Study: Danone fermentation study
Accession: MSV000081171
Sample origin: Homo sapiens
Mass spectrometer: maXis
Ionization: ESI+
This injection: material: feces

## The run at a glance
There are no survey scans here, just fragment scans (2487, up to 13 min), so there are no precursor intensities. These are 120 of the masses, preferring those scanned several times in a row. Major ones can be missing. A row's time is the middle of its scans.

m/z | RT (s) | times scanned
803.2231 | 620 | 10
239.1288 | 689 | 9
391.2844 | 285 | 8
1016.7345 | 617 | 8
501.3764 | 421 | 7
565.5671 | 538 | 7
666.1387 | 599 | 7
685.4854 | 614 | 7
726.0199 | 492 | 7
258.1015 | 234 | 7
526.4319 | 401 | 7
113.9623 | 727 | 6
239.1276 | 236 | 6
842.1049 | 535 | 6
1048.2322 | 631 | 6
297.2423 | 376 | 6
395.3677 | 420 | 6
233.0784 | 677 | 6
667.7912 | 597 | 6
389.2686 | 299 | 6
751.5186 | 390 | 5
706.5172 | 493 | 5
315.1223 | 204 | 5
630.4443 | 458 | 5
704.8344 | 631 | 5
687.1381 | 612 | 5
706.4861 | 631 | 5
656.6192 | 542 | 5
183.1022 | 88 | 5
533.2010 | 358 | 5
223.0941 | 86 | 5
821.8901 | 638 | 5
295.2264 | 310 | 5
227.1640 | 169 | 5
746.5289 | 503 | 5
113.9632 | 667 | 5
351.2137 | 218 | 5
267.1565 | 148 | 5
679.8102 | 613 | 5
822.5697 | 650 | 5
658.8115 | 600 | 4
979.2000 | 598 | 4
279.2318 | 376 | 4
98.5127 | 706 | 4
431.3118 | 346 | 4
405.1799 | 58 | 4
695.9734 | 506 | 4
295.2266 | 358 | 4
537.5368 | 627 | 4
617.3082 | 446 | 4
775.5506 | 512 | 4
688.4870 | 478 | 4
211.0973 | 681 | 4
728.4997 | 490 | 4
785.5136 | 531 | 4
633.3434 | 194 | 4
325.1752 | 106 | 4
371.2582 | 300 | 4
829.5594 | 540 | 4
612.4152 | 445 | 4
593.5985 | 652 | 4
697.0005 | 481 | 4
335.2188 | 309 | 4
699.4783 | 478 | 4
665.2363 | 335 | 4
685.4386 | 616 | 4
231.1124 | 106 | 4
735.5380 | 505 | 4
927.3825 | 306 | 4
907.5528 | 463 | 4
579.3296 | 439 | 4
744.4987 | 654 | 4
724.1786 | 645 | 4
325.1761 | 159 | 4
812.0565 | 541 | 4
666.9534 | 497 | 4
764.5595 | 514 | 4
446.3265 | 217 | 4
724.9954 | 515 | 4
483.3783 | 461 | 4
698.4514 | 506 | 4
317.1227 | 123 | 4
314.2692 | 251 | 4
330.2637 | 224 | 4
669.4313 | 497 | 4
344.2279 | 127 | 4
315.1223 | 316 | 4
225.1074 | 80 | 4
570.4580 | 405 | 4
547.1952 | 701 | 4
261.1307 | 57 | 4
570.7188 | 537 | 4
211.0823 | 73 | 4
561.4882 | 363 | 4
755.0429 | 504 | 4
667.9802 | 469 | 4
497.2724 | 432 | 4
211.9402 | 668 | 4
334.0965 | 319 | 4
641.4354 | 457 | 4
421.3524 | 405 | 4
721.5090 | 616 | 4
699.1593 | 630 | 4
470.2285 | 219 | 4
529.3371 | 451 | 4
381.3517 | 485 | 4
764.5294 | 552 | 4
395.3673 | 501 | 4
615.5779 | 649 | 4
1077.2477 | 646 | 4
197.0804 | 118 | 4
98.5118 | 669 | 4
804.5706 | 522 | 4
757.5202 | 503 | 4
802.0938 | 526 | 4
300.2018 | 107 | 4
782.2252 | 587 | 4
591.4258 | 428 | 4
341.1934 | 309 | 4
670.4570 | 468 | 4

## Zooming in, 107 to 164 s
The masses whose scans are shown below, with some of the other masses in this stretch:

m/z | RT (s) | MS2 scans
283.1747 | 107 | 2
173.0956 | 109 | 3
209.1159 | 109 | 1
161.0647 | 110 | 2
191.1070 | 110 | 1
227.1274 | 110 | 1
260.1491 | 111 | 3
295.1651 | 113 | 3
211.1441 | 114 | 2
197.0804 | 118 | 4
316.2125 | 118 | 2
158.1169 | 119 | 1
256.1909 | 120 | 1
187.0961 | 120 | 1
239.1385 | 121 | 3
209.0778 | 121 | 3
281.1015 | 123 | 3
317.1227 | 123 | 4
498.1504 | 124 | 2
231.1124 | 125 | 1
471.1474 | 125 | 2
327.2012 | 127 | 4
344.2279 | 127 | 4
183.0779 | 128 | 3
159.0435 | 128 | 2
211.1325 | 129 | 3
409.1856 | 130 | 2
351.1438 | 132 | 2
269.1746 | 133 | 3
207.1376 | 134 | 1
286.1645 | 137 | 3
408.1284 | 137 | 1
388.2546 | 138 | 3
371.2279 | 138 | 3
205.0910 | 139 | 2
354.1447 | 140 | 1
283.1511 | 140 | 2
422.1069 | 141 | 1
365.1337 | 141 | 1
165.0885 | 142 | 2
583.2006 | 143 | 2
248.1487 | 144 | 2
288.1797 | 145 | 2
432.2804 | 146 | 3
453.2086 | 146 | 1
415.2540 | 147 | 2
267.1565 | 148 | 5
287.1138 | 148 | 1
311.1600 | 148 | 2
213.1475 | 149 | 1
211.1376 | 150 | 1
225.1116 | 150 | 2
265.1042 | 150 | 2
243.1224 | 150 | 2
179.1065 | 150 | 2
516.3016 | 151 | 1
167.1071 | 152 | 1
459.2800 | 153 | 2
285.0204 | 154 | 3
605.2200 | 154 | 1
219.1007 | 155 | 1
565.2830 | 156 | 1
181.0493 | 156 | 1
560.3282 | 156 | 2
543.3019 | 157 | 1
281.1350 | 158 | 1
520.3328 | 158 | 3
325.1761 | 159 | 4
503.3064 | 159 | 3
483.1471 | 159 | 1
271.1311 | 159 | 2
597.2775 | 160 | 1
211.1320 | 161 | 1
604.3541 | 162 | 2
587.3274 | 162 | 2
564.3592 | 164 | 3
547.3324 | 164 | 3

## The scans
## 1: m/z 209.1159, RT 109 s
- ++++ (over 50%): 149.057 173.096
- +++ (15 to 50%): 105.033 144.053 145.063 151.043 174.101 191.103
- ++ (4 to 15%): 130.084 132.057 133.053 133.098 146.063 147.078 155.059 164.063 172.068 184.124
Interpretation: Mass differences fit 2 H2O to 173.096. No confident formula. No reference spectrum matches.

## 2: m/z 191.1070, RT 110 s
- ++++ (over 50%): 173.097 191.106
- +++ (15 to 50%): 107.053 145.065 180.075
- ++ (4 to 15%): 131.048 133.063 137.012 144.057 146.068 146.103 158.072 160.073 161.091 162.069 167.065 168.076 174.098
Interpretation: Best ion formula, uncertain: C12H15O2+. May be an in-source fragment.

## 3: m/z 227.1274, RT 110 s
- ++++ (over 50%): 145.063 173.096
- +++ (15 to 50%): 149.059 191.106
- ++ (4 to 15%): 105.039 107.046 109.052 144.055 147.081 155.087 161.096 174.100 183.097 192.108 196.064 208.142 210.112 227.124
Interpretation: Best ion formula, uncertain: C12H19O4+. (p = 0.80).
Peaks: 191.106 = C12H15O2+ loss of 2 H2O | 173.096 = C12H13O+ loss of 3 H2O | 161.096 = C11H13O+ | 149.059 = C9H9O2+ | 147.081 = C10H11O+

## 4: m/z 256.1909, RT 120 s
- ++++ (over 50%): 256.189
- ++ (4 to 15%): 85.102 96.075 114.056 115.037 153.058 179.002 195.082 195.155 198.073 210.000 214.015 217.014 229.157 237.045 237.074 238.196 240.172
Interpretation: Best ion formula, uncertain: C14H26NO3+. This scan alone may not settle the call.

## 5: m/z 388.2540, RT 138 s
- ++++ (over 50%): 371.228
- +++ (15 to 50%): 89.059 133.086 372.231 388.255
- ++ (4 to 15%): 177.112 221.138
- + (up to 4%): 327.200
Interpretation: Best structure, with high confidence: Octaethylene glycol, OCCOCCOCCOCCOCCOCCOCCOCCO (C16H34O9, [M+NH4]+). (p = 0.91).
Chance of each structure for C16H34O9 [M+NH4]+: Octaethylene glycol, OCCOCCOCCOCCOCCOCCOCCOCCO: 0.91 | not listed: 0.09
Peaks: 388.255 = precursor | 371.228 = C16H35O9+ loss of NH3 | 177.112 = C8H17O4+ (*CCOCCOCCOCCO) | 133.086 = C6H13O3+ (*CCOCCOCCO) | 89.059 = C4H9O2+ (*CCOCCO)

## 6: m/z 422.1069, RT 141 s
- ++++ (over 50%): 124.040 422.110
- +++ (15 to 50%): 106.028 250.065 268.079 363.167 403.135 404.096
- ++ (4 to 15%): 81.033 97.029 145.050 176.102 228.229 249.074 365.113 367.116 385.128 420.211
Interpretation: Mass differences fit H2O to 404.096. Low-mass fragments fit 145.050 C7H5N4+, 97.029 C5H5O2+, 81.033 C5H5O+. No confident formula. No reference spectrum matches.

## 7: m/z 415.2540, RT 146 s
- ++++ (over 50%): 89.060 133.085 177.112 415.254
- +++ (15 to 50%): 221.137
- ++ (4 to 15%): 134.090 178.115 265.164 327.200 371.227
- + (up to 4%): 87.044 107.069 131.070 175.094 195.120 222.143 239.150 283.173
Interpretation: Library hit: Nonaethylene glycol; C18H38O10; [M+H]+; OCCOCCOCCOCCOCCOCCOCCOCCOCCO.
Peaks: 415.254 = precursor | 371.227 = C16H35O9+ loss of C2H4O | 327.200 = C14H31O8+ (*OCCOCCOCCOCCOCCOCCOCCO) | 265.164 = C12H25O6+ (*CCOCCOCCOCCOCCOCCO) | 221.137 = C10H21O5+ (*CCOCCOCCOCCOCCO) | 177.112 = C8H17O4+ (*CCOCCOCCOCCO) | 133.085 = C6H13O3+ (*CCOCCOCCO) | 131.070 = C6H11O3+ | 107.069 = C4H11O3+ (*OCCOCCO) | 89.060 = C4H9O2+ (*CCOCCO) | 87.044 = C4H7O2+

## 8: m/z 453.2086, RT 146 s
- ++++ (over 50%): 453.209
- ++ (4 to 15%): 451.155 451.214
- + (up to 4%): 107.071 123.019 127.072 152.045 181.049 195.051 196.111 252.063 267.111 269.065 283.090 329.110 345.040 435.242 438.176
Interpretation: Comes out with scan 7, and the two masses fit one molecule, C18H38O10, as [M+H]+ there and [M+K]+ here. Without that clue: Low-mass fragments fit 152.045 C6H6N3O2+, 123.019 C5H3N2O2+. No confident formula. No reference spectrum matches.

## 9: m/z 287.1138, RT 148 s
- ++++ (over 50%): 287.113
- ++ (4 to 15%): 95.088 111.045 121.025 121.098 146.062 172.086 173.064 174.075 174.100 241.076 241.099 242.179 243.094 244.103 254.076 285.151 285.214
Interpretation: Best ion formula, uncertain: C14H15N4O3+. This scan alone may not settle the call.

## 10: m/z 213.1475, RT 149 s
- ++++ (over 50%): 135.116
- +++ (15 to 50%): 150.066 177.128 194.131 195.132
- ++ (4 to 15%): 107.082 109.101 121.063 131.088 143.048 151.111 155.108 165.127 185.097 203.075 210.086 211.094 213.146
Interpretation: Low-mass fragments fit 165.127 C11H17O+, 135.116 C10H15+, 109.101 C8H13+. No confident formula. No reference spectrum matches.

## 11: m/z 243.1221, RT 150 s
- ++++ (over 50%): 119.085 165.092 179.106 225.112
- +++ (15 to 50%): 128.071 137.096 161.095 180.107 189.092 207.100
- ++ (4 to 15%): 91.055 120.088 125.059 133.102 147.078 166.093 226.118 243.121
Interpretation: C12H19O5+; most likely C12H18O5 as [M+H]+. No structure assigned. (p = 0.97).
Chance of each structure for C12H18O5 [M+H]+: O=C(O)CCC12CCCCC1(O)OC(=O)CC2: 0.10 | O=C(O)CCC1(CCC(=O)O)CCCCC1=O: 0.09 | O=C(O)CCCCC1C(=O)CCC1CC(=O)O (in silico): 0.07 | CC1CCC(CC(=O)O)C(CCC(=O)O)C1=O: 0.05 | 3-[3-(2-carboxyethyl)-2-oxocyclohexyl]propanoic acid, O=C(O)CCC1CCCC(CCC(=O)O)C1=O: 0.04 | not listed: 0.65
Peaks: 243.121 = precursor | 225.112 = C12H17O4+ loss of H2O | 207.100 = C12H15O3+ loss of 2 H2O | 179.106 = C11H15O2+ loss of CH2O2 + H2O | 165.092 = C10H13O2+ loss of C2H6O3 | 137.096 = C9H13O+ | 133.102 = C10H13+ | 125.059 = C7H9O2+ | 119.085 = C9H11+ | 91.055 = C7H7+

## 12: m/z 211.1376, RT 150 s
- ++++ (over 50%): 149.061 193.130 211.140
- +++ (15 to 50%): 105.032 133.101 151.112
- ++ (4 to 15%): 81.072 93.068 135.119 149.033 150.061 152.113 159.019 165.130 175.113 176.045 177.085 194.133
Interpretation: No confident formula. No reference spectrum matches.

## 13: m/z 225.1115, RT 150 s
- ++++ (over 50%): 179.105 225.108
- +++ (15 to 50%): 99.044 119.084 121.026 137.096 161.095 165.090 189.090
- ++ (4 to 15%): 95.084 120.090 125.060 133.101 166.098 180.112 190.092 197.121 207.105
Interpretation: Comes out with scan 11, and together they fit one molecule, C12H18O5, as [M+H]+ there and [M+H-H2O]+ here. Without that clue: Mass differences fit 2 H2O to 189.090, CH2O2 to 179.105, C2H4O2 to 165.090, CH2O2 + H2O to 161.095. Low-mass fragments fit 161.095 C11H13O+, 133.101 C10H13+, 99.044 C5H7O2+. No confident formula. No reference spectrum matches.

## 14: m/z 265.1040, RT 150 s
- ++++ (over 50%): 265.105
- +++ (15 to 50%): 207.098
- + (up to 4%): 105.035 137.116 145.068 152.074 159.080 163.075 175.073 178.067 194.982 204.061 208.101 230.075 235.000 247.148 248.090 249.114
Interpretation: Appears at about the same time as scan 11, and the two masses fit one molecule, C12H18O5, as [M+H]+ there and [M+Na]+ here. That would make the ion C12H18NaO5+.

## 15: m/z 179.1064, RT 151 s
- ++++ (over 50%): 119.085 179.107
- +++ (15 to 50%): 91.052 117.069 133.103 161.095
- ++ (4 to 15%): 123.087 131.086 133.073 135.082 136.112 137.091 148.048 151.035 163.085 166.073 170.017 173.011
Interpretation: C11H15O2+; most likely C11H14O2 as [M+H]+. No structure assigned. This scan alone may not settle the call. (p = 0.81).
Chance of each structure for C11H14O2 [M+H]+: 2-Phenylpropyl Acetate, CC(=O)OCC(C)c1ccccc1: 0.12 | [(1R,2S,3S,6R,7R)-2-tricyclo[4.2.1.03,7]non-4-enyl] acetate, CC(=O)OC1C2CC3C=CC1C3C2: 0.03 | not listed: 0.85
Peaks: 179.107 = precursor | 161.095 = C11H13O+ loss of H2O | 119.085 = C9H11+ loss of C2H4O2 | 117.069 = C9H9+ loss of C2H6O2

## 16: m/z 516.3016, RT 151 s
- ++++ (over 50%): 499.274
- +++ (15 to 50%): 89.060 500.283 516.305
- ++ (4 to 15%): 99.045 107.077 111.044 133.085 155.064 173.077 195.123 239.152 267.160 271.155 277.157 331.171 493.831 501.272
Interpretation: C22H46NO12+; most likely C22H42O12 as [M+NH4]+. No structure assigned. This scan alone may not settle the call. (p = 0.77).
Chance of each structure for C22H42O12 [M+NH4]+: OCCOCCOCCOCCOC1COC2C(OCCOCCOCCOCCO)COC12: 0.33 | O=C(CCCCC(=O)OCCOCCOCCOCCO)OCCOCCOCCOCCO: 0.05 | not listed: 0.62
Peaks: 516.305 = precursor | 499.274 = C22H43O12+ loss of NH3 | 277.157 = C20H21O+ | 195.123 = C8H19O5+ | 133.085 = C6H13O3+ | 111.044 = C6H7O2+ | 99.045 = C5H7O2+ | 89.060 = C4H9O2+

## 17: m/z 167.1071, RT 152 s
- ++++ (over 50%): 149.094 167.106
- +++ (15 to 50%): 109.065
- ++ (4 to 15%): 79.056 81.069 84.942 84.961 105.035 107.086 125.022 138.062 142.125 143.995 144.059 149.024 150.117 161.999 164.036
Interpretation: Best ion formula, uncertain: C10H15O2+. This scan alone may not settle the call.

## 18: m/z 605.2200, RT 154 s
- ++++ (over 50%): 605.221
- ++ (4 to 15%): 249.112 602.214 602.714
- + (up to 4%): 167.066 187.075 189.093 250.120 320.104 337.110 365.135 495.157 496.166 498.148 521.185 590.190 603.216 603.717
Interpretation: Composition C28H38NaO13+; not identified further.

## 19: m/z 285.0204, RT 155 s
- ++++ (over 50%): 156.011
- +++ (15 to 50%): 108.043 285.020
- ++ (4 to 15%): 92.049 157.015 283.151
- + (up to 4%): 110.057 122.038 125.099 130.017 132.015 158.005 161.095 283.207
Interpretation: [M+H]+ of C10H9ClN4O2S, probably Sulfachloropyridazine, Nc1ccc(S(=O)(=O)Nc2ccc(Cl)nn2)cc1. (p = 0.88).
Chance of each structure for C10H9ClN4O2S [M+H]+: Sulfachloropyridazine, Nc1ccc(S(=O)(=O)Nc2ccc(Cl)nn2)cc1: 0.88 | Sulfaclozine, Nc1ccc(S(=O)(=O)Nc2cncc(Cl)n2)cc1: 0.04 | not listed: 0.08
Peaks: 285.020 = precursor | 156.011 = C6H6NO2S+ (*S(=O)(=O)c1ccc(N)cc1) | 92.049 = C6H6N+ (*c1ccc(N)cc1)

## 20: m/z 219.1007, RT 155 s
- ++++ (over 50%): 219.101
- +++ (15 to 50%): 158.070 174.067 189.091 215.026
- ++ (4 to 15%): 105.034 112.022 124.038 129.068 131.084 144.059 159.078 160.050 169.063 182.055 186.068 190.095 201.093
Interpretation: Composition C13H15O3+; not identified further. This scan alone may not settle the call.

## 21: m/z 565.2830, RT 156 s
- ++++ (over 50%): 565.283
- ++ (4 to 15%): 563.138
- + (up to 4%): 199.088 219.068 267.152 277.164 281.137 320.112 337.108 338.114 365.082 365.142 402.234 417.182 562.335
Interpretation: Composition C24H46NaO13+; not identified further. This ion alone may not settle the call.

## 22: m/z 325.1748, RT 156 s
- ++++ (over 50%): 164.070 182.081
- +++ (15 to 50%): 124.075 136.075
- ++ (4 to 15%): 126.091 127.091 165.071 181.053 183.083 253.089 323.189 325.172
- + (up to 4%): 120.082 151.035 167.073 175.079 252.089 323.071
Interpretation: Best ion formula, uncertain: C16H25N2O5+. This scan alone may not settle the call. (p = 0.80).
Peaks: 325.172 = precursor | 182.081 = C9H12NO3+ | 164.070 = C9H10NO2+ | 136.075 = C8H10NO+ | 126.091 = C7H12NO+ | 124.075 = C7H10NO+

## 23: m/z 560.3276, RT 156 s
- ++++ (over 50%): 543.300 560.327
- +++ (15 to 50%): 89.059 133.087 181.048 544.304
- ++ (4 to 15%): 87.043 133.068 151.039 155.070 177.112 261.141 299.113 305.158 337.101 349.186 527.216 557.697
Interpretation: C24H50NO13+; most likely C24H46O13 as [M+NH4]+. No structure assigned. This scan alone may not settle the call. (p = 0.91).
Peaks: 560.327 = precursor | 543.300 = C24H47O13+ loss of NH3 | 181.048 = C9H9O4+ | 177.112 = C8H17O4+ | 155.070 = C8H11O3+ | 151.039 = C8H7O3+ | 133.087 = C6H13O3+ | 89.059 = C4H9O2+

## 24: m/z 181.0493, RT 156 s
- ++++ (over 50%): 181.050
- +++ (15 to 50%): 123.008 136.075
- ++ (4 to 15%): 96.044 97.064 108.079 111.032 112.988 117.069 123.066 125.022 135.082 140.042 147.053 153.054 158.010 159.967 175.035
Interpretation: Best ion formula, uncertain: C9H9O4+. This scan alone may not settle the call.

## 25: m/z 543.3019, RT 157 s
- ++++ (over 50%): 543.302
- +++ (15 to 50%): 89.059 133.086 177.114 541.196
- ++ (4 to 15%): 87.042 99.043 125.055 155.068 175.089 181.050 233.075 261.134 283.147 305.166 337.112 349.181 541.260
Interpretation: Appears at about the same time as scan 23, and together they fit one molecule, C24H46O13, as [M+NH4]+ there and [M+H]+ here. That would make the ion C24H47O13+.

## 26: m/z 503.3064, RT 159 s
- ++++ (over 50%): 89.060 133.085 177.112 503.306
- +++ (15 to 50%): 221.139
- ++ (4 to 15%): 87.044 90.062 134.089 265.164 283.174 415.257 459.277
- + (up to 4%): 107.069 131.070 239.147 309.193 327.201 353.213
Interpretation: [M+H]+, C22H46O12, OCCOCCOCCOCCOCCOCCOCCOCCOCCOCCOCCO, undecaethylene glycol [level 2].
Peaks: 503.306 = precursor | 327.201 = C14H31O8+ (*OCCOCCOCCOCCOCCOCCOCCO) | 283.174 = C12H27O7+ (*OCCOCCOCCOCCOCCOCCO) | 265.164 = C12H25O6+ (*CCOCCOCCOCCOCCOCCO) | 239.147 = C10H23O6+ (*OCCOCCOCCOCCOCCO) | 177.112 = C8H17O4+ (*CCOCCOCCOCCO) | 133.085 = C6H13O3+ (*CCOCCOCCO) | 131.070 = C6H11O3+ | 107.069 = C4H11O3+ (*OCCOCCO) | 89.060 = C4H9O2+ (*CCOCCO) | 87.044 = C4H7O2+

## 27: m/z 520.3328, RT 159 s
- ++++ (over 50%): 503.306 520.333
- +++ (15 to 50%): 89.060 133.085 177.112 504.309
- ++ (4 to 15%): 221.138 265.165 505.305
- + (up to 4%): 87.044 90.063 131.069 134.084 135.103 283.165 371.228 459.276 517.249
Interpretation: Elutes with scan 26, and together they fit one molecule, C22H46O12, as [M+H]+ there and [M+NH4]+ here. [M+NH4]+ of C22H46O12, probably undecaethylene glycol, OCCOCCOCCOCCOCCOCCOCCOCCOCCOCCOCCO. (p = 0.85).
Chance of each structure for C22H46O12 [M+NH4]+: undecaethylene glycol, OCCOCCOCCOCCOCCOCCOCCOCCOCCOCCOCCO: 0.85 | not listed: 0.15
Peaks: 520.333 = precursor | 503.306 = C22H47O12+ loss of NH3 | 265.165 = C12H25O6+ (*CCOCCOCCOCCOCCOCCO) | 221.138 = C10H21O5+ (*CCOCCOCCOCCOCCO) | 177.112 = C8H17O4+ (*CCOCCOCCOCCO) | 133.085 = C6H13O3+ (*CCOCCOCCO) | 89.060 = C4H9O2+ (*CCOCCO)

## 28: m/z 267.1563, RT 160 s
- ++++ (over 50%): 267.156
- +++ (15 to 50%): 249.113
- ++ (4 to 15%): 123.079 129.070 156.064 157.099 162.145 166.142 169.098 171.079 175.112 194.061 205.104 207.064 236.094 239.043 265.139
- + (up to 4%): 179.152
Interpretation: Best ion formula, uncertain: C13H24NaO4+. This scan alone may not settle the call.

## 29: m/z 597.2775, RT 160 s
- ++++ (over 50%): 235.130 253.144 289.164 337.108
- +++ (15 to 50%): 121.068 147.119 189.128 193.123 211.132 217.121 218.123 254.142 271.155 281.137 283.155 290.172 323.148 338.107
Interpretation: C26H45O15+; most likely C26H44O15 as [M+H]+. No structure assigned.

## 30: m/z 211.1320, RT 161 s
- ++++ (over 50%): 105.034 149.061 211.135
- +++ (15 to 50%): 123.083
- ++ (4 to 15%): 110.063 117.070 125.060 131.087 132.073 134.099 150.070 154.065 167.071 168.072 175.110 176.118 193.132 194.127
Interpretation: No confident formula. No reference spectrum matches.

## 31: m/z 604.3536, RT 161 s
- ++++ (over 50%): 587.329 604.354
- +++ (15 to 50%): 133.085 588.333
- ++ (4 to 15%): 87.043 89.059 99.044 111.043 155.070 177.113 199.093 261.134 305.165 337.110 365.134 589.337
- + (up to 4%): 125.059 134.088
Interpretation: C26H54NO14+; most likely C26H50O14 as [M+NH4]+. No structure assigned.

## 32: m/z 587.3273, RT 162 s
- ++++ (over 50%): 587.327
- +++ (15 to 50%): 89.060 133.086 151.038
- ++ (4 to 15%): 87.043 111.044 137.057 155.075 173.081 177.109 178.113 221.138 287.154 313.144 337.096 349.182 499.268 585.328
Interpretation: Appears at about the same time as scan 31, and together they fit one molecule, C26H50O14, as [M+NH4]+ there and [M+H]+ here. So this ion is probably C26H51O14+.

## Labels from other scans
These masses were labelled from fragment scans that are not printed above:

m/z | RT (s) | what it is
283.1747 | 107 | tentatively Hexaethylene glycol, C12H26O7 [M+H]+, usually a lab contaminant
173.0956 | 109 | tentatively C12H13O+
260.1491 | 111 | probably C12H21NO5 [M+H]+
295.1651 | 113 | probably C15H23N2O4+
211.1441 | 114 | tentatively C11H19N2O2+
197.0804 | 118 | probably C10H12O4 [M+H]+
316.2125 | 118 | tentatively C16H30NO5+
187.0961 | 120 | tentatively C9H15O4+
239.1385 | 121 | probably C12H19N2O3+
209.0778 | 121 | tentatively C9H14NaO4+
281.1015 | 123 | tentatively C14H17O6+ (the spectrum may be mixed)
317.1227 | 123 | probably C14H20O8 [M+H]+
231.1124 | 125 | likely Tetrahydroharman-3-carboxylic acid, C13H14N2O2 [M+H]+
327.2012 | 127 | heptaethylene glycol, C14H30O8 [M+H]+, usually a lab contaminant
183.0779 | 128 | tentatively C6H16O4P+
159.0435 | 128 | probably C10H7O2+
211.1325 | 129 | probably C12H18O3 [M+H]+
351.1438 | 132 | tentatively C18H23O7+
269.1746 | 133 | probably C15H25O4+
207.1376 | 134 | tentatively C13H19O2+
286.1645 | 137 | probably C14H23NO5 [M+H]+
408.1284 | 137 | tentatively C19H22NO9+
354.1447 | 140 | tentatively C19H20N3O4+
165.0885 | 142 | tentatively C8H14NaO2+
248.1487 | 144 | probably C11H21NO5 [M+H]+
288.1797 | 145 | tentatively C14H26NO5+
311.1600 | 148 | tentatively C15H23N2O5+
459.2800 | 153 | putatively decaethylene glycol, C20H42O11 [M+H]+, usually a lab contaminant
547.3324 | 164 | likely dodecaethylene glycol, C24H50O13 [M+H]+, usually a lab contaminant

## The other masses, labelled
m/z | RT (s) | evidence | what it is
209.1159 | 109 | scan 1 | unlabelled
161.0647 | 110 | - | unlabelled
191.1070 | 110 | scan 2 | tentatively C12H15O2+
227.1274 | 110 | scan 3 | tentatively C12H19O4+
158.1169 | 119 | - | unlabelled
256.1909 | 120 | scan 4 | tentatively C14H26NO3+
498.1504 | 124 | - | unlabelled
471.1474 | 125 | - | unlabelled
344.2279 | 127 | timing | probably [M+NH4]+ of the molecule that gives 327.2012 (heptaethylene glycol), usually a lab contaminant
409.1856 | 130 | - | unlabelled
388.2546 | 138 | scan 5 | Octaethylene glycol, C16H34O9 [M+NH4]+, usually a lab contaminant
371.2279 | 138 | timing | probably [M+H]+ of the molecule that gives 388.2546 (Octaethylene glycol), usually a lab contaminant
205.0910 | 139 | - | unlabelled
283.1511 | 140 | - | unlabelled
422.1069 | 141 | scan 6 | unlabelled
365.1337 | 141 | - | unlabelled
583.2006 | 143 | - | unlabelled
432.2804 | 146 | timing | probably [M+NH4]+ of the molecule that gives 415.2540 (putatively Nonaethylene glycol), usually a lab contaminant
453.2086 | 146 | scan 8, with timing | probably [M+K]+ of the molecule that gives 415.2540 (putatively Nonaethylene glycol), usually a lab contaminant
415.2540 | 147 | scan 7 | putatively Nonaethylene glycol, C18H38O10 [M+H]+, usually a lab contaminant
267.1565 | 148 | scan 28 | tentatively C13H24NaO4+
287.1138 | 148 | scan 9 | tentatively C14H15N4O3+
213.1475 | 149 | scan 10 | unlabelled
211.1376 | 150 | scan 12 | unlabelled
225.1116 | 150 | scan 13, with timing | probably [M+H-H2O]+ of the molecule that gives 243.1224 (C12H18O5)
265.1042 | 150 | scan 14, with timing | probably [M+Na]+ of the molecule that gives 243.1224 (C12H18O5)
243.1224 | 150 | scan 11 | probably C12H18O5 [M+H]+
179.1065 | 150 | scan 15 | probably C11H14O2 [M+H]+
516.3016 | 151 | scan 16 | probably C22H42O12 [M+NH4]+, in a PEG-type series, so probably a contaminant
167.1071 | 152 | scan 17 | tentatively C10H15O2+
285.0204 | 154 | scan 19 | likely Sulfachloropyridazine, C10H9ClN4O2S [M+H]+, often an added standard
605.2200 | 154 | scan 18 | probably C28H38NaO13+
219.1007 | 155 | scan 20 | probably C13H15O3+
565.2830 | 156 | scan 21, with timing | probably [M+Na]+ of the molecule that gives 560.3282 (C24H46O13), in a PEG-type series, so probably a contaminant
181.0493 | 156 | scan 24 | tentatively C9H9O4+
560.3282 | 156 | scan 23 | probably C24H46O13 [M+NH4]+, in a PEG-type series, so probably a contaminant
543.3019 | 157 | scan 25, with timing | probably [M+H]+ of the molecule that gives 560.3282 (C24H46O13), in a PEG-type series, so probably a contaminant
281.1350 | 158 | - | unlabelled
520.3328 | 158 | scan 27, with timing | probably [M+NH4]+ of the molecule that gives 503.3064 (putatively undecaethylene glycol), usually a lab contaminant
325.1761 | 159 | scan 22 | tentatively C16H25N2O5+
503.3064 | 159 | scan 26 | putatively undecaethylene glycol, C22H46O12 [M+H]+, usually a lab contaminant
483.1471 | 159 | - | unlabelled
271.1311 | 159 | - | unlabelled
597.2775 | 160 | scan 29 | probably C26H44O15 [M+H]+
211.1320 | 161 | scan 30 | unlabelled
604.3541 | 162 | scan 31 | probably C26H50O14 [M+NH4]+, in a PEG-type series, so probably a contaminant
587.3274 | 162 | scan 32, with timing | probably [M+H]+ of the molecule that gives 604.3541 (C26H50O14), in a PEG-type series, so probably a contaminant
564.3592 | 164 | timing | probably [M+NH4]+ of the molecule that gives 547.3324 (likely dodecaethylene glycol), usually a lab contaminant

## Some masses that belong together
- At 127 s, 2 masses probably come from one molecule, heptaethylene glycol (C14H30O8), usually a lab contaminant: 327.2012 [M+H]+ and 344.2279 [M+NH4]+.
- At 138 s, 2 masses probably come from one molecule, Octaethylene glycol (C16H34O9), usually a lab contaminant: 388.2546 [M+NH4]+ and 371.2279 [M+H]+.
- At 147 s, 3 masses probably come from one molecule, putatively Nonaethylene glycol (C18H38O10), usually a lab contaminant: 415.2540 [M+H]+, 432.2804 [M+NH4]+ and 453.2086 [M+K]+.
- At 150 s, 3 masses probably come from one molecule, C12H18O5: 243.1224 [M+H]+, 265.1042 [M+Na]+ and 225.1116 [M+H-H2O]+.
- At 156 s, 3 masses probably come from one molecule, C24H46O13, in a PEG-type series, so probably a contaminant: 560.3282 [M+NH4]+, 543.3019 [M+H]+ and 565.2830 [M+Na]+.
- At 159 s, 2 masses probably come from one molecule, putatively undecaethylene glycol (C22H46O12), usually a lab contaminant: 503.3064 [M+H]+ and 520.3328 [M+NH4]+.
- At 162 s, 2 masses probably come from one molecule, C26H50O14, in a PEG-type series, so probably a contaminant: 604.3541 [M+NH4]+ and 587.3274 [M+H]+.
- At 164 s, 2 masses probably come from one molecule, likely dodecaethylene glycol (C24H50O13), usually a lab contaminant: 547.3324 [M+H]+ and 564.3592 [M+NH4]+.